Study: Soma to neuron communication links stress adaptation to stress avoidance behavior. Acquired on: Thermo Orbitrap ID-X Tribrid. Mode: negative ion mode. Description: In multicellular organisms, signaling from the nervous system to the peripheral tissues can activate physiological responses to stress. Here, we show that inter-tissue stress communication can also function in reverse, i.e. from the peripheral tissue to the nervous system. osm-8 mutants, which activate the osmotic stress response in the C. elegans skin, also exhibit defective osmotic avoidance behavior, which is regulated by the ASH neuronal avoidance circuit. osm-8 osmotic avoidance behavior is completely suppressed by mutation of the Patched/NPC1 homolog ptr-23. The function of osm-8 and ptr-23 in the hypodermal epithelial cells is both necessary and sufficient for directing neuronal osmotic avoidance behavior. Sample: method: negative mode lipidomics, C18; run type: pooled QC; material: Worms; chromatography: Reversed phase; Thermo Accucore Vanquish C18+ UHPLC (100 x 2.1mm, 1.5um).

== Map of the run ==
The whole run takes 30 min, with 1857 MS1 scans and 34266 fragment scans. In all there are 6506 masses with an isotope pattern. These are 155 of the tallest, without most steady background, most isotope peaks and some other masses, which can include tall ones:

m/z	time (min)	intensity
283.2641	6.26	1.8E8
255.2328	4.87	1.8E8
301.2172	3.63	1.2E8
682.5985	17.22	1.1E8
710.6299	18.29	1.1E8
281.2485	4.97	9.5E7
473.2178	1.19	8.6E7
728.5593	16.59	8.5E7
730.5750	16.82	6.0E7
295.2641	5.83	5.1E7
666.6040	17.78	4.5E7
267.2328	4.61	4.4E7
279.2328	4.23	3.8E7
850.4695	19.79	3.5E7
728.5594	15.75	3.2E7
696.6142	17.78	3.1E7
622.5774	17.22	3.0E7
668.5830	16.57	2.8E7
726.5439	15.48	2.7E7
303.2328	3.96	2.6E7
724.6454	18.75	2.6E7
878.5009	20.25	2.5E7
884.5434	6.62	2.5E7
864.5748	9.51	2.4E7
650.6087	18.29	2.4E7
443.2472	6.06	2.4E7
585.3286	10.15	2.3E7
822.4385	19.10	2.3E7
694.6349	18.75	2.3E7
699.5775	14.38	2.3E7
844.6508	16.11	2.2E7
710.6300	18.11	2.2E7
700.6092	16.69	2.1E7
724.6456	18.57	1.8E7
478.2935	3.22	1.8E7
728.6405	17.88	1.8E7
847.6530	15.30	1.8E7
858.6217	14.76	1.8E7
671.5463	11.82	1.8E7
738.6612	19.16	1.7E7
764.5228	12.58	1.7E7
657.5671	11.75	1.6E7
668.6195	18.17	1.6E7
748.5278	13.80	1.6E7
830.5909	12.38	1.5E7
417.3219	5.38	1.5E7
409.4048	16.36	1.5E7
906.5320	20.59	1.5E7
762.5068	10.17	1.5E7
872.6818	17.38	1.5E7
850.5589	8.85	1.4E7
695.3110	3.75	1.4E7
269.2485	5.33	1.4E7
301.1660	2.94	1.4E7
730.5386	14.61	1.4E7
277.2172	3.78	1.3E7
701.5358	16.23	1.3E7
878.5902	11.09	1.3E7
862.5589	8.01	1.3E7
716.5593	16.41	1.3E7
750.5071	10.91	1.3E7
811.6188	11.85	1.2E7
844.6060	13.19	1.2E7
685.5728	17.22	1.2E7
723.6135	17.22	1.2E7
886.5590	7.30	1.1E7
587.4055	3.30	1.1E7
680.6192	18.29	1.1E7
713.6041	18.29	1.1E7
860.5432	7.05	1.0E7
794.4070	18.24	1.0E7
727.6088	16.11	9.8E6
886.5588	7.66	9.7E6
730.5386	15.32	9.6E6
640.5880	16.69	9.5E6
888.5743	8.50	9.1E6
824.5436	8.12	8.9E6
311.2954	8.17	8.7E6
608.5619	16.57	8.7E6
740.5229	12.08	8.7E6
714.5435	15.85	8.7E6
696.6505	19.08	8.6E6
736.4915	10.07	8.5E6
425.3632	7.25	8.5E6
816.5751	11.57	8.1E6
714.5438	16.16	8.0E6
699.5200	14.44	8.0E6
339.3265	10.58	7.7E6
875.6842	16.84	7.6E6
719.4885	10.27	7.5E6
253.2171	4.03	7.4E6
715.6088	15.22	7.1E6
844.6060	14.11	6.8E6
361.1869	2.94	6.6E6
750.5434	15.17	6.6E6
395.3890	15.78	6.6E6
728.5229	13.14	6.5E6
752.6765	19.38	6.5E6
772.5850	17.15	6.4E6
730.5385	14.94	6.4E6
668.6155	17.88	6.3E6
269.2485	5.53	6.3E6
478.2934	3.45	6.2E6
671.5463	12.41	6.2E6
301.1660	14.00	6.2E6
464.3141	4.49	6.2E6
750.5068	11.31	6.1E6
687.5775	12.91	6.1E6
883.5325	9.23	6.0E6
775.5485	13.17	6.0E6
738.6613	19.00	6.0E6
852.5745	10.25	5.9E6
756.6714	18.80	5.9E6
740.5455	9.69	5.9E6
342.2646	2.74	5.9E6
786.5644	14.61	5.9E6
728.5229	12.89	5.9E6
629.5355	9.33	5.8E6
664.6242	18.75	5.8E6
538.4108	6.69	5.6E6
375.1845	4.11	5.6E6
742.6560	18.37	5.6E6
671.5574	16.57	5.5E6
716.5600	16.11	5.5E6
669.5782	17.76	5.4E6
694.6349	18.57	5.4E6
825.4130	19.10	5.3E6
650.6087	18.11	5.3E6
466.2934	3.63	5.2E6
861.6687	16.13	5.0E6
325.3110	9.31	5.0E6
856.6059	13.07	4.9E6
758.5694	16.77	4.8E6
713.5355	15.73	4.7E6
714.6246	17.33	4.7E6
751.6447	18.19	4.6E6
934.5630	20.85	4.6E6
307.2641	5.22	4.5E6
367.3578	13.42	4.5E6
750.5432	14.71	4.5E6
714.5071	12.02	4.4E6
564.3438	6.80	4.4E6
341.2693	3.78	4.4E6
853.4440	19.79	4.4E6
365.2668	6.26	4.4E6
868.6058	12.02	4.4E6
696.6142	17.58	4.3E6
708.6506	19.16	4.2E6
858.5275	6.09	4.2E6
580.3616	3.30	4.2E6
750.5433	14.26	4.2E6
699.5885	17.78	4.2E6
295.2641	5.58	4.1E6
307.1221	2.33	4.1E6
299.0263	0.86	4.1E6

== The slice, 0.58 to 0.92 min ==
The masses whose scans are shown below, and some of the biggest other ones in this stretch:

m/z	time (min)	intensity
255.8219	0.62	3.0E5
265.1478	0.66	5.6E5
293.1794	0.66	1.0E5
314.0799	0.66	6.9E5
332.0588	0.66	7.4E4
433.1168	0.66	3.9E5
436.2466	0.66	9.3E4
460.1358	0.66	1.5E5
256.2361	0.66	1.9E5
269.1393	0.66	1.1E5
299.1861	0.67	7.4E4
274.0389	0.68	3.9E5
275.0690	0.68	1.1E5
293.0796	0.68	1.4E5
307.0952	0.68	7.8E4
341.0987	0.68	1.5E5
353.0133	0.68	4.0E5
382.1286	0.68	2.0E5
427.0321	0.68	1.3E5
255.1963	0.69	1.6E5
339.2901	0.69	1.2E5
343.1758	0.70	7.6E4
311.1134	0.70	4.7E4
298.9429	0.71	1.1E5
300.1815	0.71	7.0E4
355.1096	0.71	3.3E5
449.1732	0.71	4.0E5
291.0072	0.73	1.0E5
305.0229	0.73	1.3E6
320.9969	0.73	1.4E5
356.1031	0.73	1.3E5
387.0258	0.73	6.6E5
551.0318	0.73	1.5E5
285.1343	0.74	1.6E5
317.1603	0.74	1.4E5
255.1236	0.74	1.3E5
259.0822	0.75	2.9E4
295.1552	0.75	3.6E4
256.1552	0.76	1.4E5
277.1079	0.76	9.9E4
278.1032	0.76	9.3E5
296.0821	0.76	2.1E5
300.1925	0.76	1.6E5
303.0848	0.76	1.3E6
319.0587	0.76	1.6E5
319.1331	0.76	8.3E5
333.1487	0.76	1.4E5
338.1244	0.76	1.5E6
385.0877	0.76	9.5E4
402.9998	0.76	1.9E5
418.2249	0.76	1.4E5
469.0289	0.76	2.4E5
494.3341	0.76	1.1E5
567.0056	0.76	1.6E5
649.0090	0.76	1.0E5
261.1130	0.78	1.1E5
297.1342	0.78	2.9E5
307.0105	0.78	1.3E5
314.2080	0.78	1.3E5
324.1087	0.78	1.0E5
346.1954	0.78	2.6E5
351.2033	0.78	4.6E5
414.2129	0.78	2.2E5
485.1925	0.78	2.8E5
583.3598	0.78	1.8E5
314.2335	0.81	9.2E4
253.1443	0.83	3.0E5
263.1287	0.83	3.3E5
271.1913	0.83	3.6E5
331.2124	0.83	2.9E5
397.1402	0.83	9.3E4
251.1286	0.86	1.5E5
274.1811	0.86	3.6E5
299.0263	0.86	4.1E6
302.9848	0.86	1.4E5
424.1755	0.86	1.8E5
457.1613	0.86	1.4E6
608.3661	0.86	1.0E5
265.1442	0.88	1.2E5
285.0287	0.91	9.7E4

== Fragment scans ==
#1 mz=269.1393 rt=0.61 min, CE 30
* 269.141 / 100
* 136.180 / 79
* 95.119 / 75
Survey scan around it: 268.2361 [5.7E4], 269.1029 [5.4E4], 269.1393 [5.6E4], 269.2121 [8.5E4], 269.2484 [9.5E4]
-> Ion formula C14H21O5-; adduct and structure open. A better scan would help confirm this. The spectrum may be mixed.

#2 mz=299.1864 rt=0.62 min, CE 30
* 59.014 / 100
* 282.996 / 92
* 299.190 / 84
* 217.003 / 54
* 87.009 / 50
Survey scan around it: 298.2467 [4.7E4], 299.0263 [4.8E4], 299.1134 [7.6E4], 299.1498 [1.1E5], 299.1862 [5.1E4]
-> Best ion formula, uncertain: C16H27O5-. A better scan would help confirm this. The spectrum may be mixed.
Annotated peaks: 59.014 C2H3O2-; 87.009 C3H3O3-

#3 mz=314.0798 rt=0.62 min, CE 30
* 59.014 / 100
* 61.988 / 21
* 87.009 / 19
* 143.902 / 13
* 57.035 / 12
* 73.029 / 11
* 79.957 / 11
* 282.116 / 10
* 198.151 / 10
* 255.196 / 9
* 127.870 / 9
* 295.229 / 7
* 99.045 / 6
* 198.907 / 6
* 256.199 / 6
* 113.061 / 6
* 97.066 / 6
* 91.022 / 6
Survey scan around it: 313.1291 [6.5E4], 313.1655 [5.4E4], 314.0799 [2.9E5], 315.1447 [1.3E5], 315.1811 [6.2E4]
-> Best ion formula, uncertain: C14H17ClNO5-. Another ion of the same compound would help confirm this.
Annotated peaks: 57.035 C3H5O-; 59.014 C2H3O2-; 73.029 C3H5O2-; 87.009 C3H3O3-; 97.066 C6H9O-; 99.045 C5H7O2-; 113.061 C6H9O2-

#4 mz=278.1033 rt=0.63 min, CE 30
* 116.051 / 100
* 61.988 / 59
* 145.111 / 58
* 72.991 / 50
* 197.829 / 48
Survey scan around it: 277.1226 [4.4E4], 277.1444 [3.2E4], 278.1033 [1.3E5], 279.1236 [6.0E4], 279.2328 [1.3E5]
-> Best ion formula, uncertain: C14H16NO5-. A better scan would help confirm this.
Annotated peaks: 116.051 C8H6N-

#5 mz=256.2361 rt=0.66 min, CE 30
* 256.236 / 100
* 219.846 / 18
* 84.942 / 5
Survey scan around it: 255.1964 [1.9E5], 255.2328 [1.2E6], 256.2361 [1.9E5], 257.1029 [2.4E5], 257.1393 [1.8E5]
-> Ion formula C16H31O2-; adduct and structure open. The selected precursor is its M+1 isotope peak. The spectrum may be mixed.

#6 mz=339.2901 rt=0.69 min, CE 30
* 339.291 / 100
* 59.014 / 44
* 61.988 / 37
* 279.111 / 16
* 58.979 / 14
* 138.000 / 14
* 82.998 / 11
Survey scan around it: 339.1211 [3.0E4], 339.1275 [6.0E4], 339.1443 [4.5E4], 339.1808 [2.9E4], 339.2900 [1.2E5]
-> Best ion formula, uncertain: C21H39O3-. A better scan would help confirm this. The spectrum may be mixed.

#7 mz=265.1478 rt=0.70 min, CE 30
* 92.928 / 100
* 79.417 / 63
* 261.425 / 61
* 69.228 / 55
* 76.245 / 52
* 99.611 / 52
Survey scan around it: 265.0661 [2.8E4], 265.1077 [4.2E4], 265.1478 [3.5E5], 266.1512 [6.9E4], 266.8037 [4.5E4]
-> Best ion formula, uncertain: C12H25O4S-. A better scan would help confirm this. Much of the strong signal is not assigned to this ion.

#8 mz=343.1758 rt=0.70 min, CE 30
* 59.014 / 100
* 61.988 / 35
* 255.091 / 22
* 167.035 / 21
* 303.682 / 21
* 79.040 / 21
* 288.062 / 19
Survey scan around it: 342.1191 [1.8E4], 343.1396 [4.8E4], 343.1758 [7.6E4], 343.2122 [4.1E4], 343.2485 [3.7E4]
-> Best ion formula, uncertain: C17H27O7-. The spectrum may be mixed.
Annotated peaks: 59.014 C2H3O2-; 79.040 C2H7O3-; 167.035 C8H7O4-

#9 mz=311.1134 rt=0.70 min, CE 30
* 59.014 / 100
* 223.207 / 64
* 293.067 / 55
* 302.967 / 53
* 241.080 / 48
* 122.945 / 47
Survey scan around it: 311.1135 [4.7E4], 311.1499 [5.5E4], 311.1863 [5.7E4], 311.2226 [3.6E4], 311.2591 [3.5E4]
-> Best ion formula, uncertain: C15H19O7-. Another ion of the same compound would help confirm this. The spectrum may be mixed.

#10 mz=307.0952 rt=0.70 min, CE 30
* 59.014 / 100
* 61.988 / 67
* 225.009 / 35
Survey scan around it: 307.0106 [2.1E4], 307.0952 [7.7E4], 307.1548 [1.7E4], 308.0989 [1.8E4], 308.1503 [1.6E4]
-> Best ion formula, uncertain: C13H20ClO6-. Another ion of the same compound would help confirm this. The spectrum may be mixed.

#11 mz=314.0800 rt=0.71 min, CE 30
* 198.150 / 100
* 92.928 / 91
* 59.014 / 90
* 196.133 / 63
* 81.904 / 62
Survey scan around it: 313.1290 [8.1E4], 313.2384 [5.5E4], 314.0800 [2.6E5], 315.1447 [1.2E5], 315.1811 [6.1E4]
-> Best ion formula, uncertain: C14H17ClNO5-. Another ion of the same compound would help confirm this. Much of the strong signal is not assigned to this ion.

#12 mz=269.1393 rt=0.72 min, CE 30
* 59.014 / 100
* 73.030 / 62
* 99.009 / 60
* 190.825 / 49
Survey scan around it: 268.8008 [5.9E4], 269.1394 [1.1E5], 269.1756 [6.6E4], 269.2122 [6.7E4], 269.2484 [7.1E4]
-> Ion formula C14H21O5-; adduct and structure open.
Annotated peaks: 59.014 C2H3O2-; 73.030 C3H5O2-; 99.009 C4H3O3-

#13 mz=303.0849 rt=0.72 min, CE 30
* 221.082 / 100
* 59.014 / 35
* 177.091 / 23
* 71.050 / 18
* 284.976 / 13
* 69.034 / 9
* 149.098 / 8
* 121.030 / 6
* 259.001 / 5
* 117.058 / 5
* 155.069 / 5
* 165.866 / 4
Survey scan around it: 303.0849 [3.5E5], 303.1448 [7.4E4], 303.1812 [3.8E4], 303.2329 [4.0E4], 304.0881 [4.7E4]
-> Formula: undetermined. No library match.

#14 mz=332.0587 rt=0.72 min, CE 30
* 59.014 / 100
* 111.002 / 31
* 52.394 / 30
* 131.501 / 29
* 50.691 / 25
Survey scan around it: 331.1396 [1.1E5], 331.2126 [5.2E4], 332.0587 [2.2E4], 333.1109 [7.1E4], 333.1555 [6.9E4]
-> Best ion formula, uncertain: C11H15ClN5O3S-. Another ion of the same compound would help confirm this. The spectrum may be mixed.
Annotated peaks: 59.014 C2H3O2-; 111.002 C4H3N2S-

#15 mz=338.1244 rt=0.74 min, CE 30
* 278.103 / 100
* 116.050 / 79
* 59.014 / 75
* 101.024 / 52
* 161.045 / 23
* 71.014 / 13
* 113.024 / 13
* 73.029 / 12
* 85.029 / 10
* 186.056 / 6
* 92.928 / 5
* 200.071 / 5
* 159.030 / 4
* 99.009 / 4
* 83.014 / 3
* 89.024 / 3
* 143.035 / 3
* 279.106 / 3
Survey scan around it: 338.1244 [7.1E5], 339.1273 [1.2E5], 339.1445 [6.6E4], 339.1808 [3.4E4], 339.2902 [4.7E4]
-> Ion formula C16H20NO7-; adduct and structure open.
Annotated peaks: 59.014 C2H3O2-; 71.014 C3H3O2-; 73.029 C3H5O2-; 85.029 C4H5O2-; 99.009 C4H3O3-; 101.024 C4H5O3-; 113.024 C5H5O3-; 116.050 C8H6N-; 159.030 C6H7O5-; 161.045 C6H9O5-; 186.056 C11H8NO2-; 200.071 C12H10NO2-; 278.103 C14H16NO5-

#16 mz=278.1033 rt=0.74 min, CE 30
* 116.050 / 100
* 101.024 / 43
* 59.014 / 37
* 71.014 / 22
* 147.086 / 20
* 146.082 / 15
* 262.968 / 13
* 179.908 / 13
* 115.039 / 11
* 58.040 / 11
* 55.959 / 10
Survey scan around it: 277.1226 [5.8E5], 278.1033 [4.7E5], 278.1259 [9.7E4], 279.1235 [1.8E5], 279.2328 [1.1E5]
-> Appears at about the same time as scan 15, and the two masses fit one molecule, C14H17NO5, as [M+CH3COO]- there and [M-H]- here. So this ion is probably C14H16NO5-.
Ranked candidates for C14H17NO5 [M-H]-: iglu#1, OCC1OC(n2ccc3ccccc32)C(O)C(O)C1O, p=0.25; none of these, p=0.75
Annotated peaks: 59.014 C2H3O2-; 71.014 C3H3O2-; 101.024 C4H5O3-; 115.039 C5H7O3-; 116.050 C8H6N-; 146.082 C6H12NO3-

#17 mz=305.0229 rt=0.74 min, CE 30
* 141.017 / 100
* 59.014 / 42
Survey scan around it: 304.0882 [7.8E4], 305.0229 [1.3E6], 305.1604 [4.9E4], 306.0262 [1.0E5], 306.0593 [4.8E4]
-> Reads as salt cluster ion (C8H12O8Na3-).

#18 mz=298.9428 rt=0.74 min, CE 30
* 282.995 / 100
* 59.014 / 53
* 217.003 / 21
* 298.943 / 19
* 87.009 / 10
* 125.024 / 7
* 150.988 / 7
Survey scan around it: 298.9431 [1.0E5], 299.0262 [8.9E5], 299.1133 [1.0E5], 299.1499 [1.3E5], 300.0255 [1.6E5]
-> Formula: undetermined. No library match. The spectrum may be mixed.

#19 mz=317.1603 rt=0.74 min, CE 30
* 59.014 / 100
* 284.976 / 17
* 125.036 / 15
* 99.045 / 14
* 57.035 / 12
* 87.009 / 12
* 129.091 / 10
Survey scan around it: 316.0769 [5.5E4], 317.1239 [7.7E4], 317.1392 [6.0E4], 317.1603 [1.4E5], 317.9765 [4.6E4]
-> Ion formula C15H25O7-; adduct and structure open.
Annotated peaks: 57.035 C3H5O-; 59.014 C2H3O2-; 87.009 C3H3O3-; 99.045 C5H7O2-

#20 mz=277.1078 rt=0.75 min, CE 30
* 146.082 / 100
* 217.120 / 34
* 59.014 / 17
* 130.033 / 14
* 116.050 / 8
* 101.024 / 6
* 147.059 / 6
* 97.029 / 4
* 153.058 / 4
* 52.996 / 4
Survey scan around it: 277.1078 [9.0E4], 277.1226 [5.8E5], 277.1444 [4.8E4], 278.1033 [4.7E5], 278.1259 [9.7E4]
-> Ion formula C15H17O5-; adduct and structure open. A better scan would help confirm this. Much of the strong signal is not assigned to this ion. The spectrum may be mixed.

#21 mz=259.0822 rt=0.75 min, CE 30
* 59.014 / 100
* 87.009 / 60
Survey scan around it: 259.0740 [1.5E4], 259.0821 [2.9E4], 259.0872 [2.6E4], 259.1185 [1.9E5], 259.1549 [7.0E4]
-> Ion formula C11H15O7-; adduct and structure open.
Annotated peaks: 59.014 C2H3O2-; 87.009 C3H3O3-

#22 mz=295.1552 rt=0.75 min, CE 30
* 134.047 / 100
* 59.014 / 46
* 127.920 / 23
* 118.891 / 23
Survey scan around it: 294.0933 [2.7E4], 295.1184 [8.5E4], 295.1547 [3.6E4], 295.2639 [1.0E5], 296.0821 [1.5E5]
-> Ion formula C16H23O5-; adduct and structure open. A better scan would help confirm this. The spectrum may be mixed.

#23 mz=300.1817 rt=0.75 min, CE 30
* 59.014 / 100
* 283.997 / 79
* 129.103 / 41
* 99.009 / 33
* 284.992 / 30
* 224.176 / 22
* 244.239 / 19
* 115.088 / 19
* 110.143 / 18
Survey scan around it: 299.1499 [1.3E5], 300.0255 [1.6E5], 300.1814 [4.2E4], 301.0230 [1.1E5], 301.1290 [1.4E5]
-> Best ion formula, uncertain: C15H26NO5-. A better scan would help confirm this. The spectrum may be mixed.

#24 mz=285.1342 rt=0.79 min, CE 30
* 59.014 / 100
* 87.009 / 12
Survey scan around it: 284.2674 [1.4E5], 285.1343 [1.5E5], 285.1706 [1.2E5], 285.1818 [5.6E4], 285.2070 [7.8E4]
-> Ion formula C14H21O6-; adduct and structure open.
Annotated peaks: 59.014 C2H3O2-; 87.009 C3H3O3-

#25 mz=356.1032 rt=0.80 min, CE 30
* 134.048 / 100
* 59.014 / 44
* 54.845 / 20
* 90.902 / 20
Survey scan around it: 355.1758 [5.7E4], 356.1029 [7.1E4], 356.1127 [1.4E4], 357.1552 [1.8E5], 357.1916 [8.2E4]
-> [M+CH3COO]- of C11H15N5O3S, probably 5'-methylthioadenosine, CSCC1OC(n2cnc3c(N)ncnc32)C(O)C1O. A better scan would help confirm this.
Ranked candidates for C11H15N5O3S [M+CH3COO]-: 5'-methylthioadenosine, CSCC1OC(n2cnc3c(N)ncnc32)C(O)C1O, p=0.76; none of these, p=0.24
Annotated peaks: 59.014 C2H3O2-; 134.048 C5H4N5- deprotonated adenine

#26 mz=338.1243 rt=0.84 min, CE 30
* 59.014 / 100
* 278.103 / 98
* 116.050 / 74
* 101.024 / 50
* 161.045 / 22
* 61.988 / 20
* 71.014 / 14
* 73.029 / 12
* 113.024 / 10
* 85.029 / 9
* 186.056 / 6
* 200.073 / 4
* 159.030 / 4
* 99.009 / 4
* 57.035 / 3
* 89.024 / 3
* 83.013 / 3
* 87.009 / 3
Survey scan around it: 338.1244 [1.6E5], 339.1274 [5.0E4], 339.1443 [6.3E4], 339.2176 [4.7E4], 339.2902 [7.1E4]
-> Ion formula C16H20NO7-; adduct and structure open.
Annotated peaks: 59.014 C2H3O2-; 71.014 C3H3O2-; 73.029 C3H5O2-; 85.029 C4H5O2-; 99.009 C4H3O3-; 101.024 C4H5O3-; 113.024 C5H5O3-; 116.050 C8H6N-; 159.030 C6H7O5-; 161.045 C6H9O5-; 186.056 C11H8NO2-; 200.073 C12H10NO2-; 278.103 C14H16NO5-

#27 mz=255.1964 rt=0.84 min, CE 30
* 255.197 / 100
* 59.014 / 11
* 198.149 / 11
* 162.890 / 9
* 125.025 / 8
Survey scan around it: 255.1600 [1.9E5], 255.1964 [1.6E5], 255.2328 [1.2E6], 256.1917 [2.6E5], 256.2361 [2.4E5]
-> Best ion formula, uncertain: C15H27O3-. The spectrum may be mixed.

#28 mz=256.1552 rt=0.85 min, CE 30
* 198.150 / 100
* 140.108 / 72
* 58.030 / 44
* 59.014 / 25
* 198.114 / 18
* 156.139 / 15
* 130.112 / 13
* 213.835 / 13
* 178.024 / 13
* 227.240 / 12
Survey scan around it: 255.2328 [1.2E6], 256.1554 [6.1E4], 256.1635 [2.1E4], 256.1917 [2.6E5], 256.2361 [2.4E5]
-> Best ion formula, uncertain: C13H22NO4-. The spectrum may be mixed.
Annotated peaks: 58.030 C2H4NO-; 59.014 C2H3O2-; 140.108 C8H14NO-; 156.139 C9H18NO-; 198.114 C10H16NO3-; 198.150 C11H20NO2-

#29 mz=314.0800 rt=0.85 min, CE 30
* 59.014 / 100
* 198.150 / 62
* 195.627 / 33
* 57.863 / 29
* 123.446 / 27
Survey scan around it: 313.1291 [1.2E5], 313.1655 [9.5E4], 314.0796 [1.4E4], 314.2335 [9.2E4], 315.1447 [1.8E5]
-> Best ion formula, uncertain: C14H17ClNO5-. Another ion of the same compound would help confirm this. Much of the strong signal is not assigned to this ion. The spectrum may be mixed.

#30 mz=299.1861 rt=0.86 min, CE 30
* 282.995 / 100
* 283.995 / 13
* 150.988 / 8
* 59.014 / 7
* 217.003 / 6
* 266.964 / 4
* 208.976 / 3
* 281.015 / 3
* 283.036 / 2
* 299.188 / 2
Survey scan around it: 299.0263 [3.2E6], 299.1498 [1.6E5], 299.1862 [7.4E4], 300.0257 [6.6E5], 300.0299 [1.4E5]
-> Ion formula C16H27O5-; adduct and structure open. Another ion of the same compound would help confirm this. The spectrum may be mixed.

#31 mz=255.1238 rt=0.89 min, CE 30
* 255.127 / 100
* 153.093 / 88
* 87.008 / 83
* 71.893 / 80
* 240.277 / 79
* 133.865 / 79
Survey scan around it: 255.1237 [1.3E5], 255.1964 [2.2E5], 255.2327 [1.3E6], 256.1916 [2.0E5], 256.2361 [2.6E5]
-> Best ion formula, uncertain: C13H19O5-. A better scan would help confirm this. The spectrum may be mixed.

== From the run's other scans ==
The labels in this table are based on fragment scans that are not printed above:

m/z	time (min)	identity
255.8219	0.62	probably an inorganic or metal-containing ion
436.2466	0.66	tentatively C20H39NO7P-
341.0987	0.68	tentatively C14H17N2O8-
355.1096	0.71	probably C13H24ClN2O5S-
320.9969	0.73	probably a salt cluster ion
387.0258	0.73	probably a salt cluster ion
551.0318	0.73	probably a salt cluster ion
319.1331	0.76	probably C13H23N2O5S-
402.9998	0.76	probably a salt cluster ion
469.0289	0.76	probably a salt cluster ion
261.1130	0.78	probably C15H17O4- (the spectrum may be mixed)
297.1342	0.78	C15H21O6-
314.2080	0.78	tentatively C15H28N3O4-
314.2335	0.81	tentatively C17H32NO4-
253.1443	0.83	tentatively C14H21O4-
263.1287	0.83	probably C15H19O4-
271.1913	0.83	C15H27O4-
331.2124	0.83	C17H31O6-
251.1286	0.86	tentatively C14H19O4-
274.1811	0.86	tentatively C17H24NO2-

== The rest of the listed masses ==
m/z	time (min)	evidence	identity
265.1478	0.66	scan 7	tentatively C12H25O4S- (the spectrum may be mixed)
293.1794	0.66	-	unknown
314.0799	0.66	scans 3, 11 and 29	tentatively C14H17ClNO5-
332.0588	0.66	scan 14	tentatively C11H15ClN5O3S- (the spectrum may be mixed)
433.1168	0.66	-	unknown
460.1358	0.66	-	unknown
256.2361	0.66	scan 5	perhaps an isotope peak of C16H31O2-
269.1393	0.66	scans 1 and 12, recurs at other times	probably C14H21O5- (the spectrum may be mixed) (perhaps background, or a peak's tail)
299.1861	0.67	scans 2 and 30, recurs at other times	tentatively C16H27O5- (the spectrum may be mixed) (perhaps background, or a peak's tail)
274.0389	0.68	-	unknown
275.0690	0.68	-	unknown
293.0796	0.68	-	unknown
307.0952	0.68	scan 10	tentatively C13H20ClO6- (the spectrum may be mixed)
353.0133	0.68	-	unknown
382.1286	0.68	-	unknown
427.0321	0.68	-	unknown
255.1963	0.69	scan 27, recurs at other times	tentatively C15H27O3- (the spectrum may be mixed) (perhaps background, or a peak's tail)
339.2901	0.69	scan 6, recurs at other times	tentatively C21H39O3- (the spectrum may be mixed) (perhaps background, or a peak's tail)
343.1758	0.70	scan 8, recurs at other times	tentatively C17H27O7- (the spectrum may be mixed) (perhaps background, or a peak's tail)
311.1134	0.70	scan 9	tentatively C15H19O7- (the spectrum may be mixed)
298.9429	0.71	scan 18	unknown
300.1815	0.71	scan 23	tentatively C15H26NO5- (the spectrum may be mixed)
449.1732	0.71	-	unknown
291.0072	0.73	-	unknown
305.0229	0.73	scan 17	probably a salt cluster ion
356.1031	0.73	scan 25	likely 5'-methylthioadenosine, C11H15N5O3S [M+CH3COO]-
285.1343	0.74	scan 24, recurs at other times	C14H21O6- (perhaps background, or a peak's tail)
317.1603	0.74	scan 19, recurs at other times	C15H25O7- (perhaps background, or a peak's tail)
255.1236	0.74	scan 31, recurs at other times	tentatively C13H19O5- (the spectrum may be mixed) (perhaps background, or a peak's tail)
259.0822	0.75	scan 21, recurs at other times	C11H15O7- (perhaps background, or a peak's tail)
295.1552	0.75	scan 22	probably C16H23O5- (the spectrum may be mixed)
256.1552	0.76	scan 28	tentatively C13H22NO4- (the spectrum may be mixed)
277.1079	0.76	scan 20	probably C15H17O5- (the spectrum may be mixed)
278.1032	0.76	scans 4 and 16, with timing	probably [M-H]- of the molecule that gives 338.1244 (C14H17NO5)
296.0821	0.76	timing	probably [M-H]- of the molecule that gives 356.1031 (likely 5'-methylthioadenosine)
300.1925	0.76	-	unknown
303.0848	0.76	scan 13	unknown
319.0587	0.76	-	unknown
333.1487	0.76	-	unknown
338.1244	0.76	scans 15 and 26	C16H20NO7-, which with 278.1032 and 324.1087 fits [M+CH3COO]- of C14H17NO5
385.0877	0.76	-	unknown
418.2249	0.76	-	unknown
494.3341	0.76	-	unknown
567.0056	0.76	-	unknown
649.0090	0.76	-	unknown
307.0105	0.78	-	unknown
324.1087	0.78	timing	probably [M+HCOO]- of the molecule that gives 338.1244 (C14H17NO5)
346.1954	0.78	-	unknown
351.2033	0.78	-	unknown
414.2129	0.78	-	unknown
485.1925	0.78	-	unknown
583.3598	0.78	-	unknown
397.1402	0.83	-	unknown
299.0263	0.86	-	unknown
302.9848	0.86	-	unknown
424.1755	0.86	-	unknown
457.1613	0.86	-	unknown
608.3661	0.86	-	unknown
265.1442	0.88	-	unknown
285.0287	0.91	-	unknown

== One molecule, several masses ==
- At 0.73 min, 2 masses probably come from one molecule, likely 5'-methylthioadenosine (C11H15N5O3S): 356.1031 [M+CH3COO]- and 296.0821 [M-H]-.
- At 0.76 min, 3 masses probably come from one molecule, C14H17NO5: 338.1244 [M+CH3COO]-, 278.1032 [M-H]- and 324.1087 [M+HCOO]-.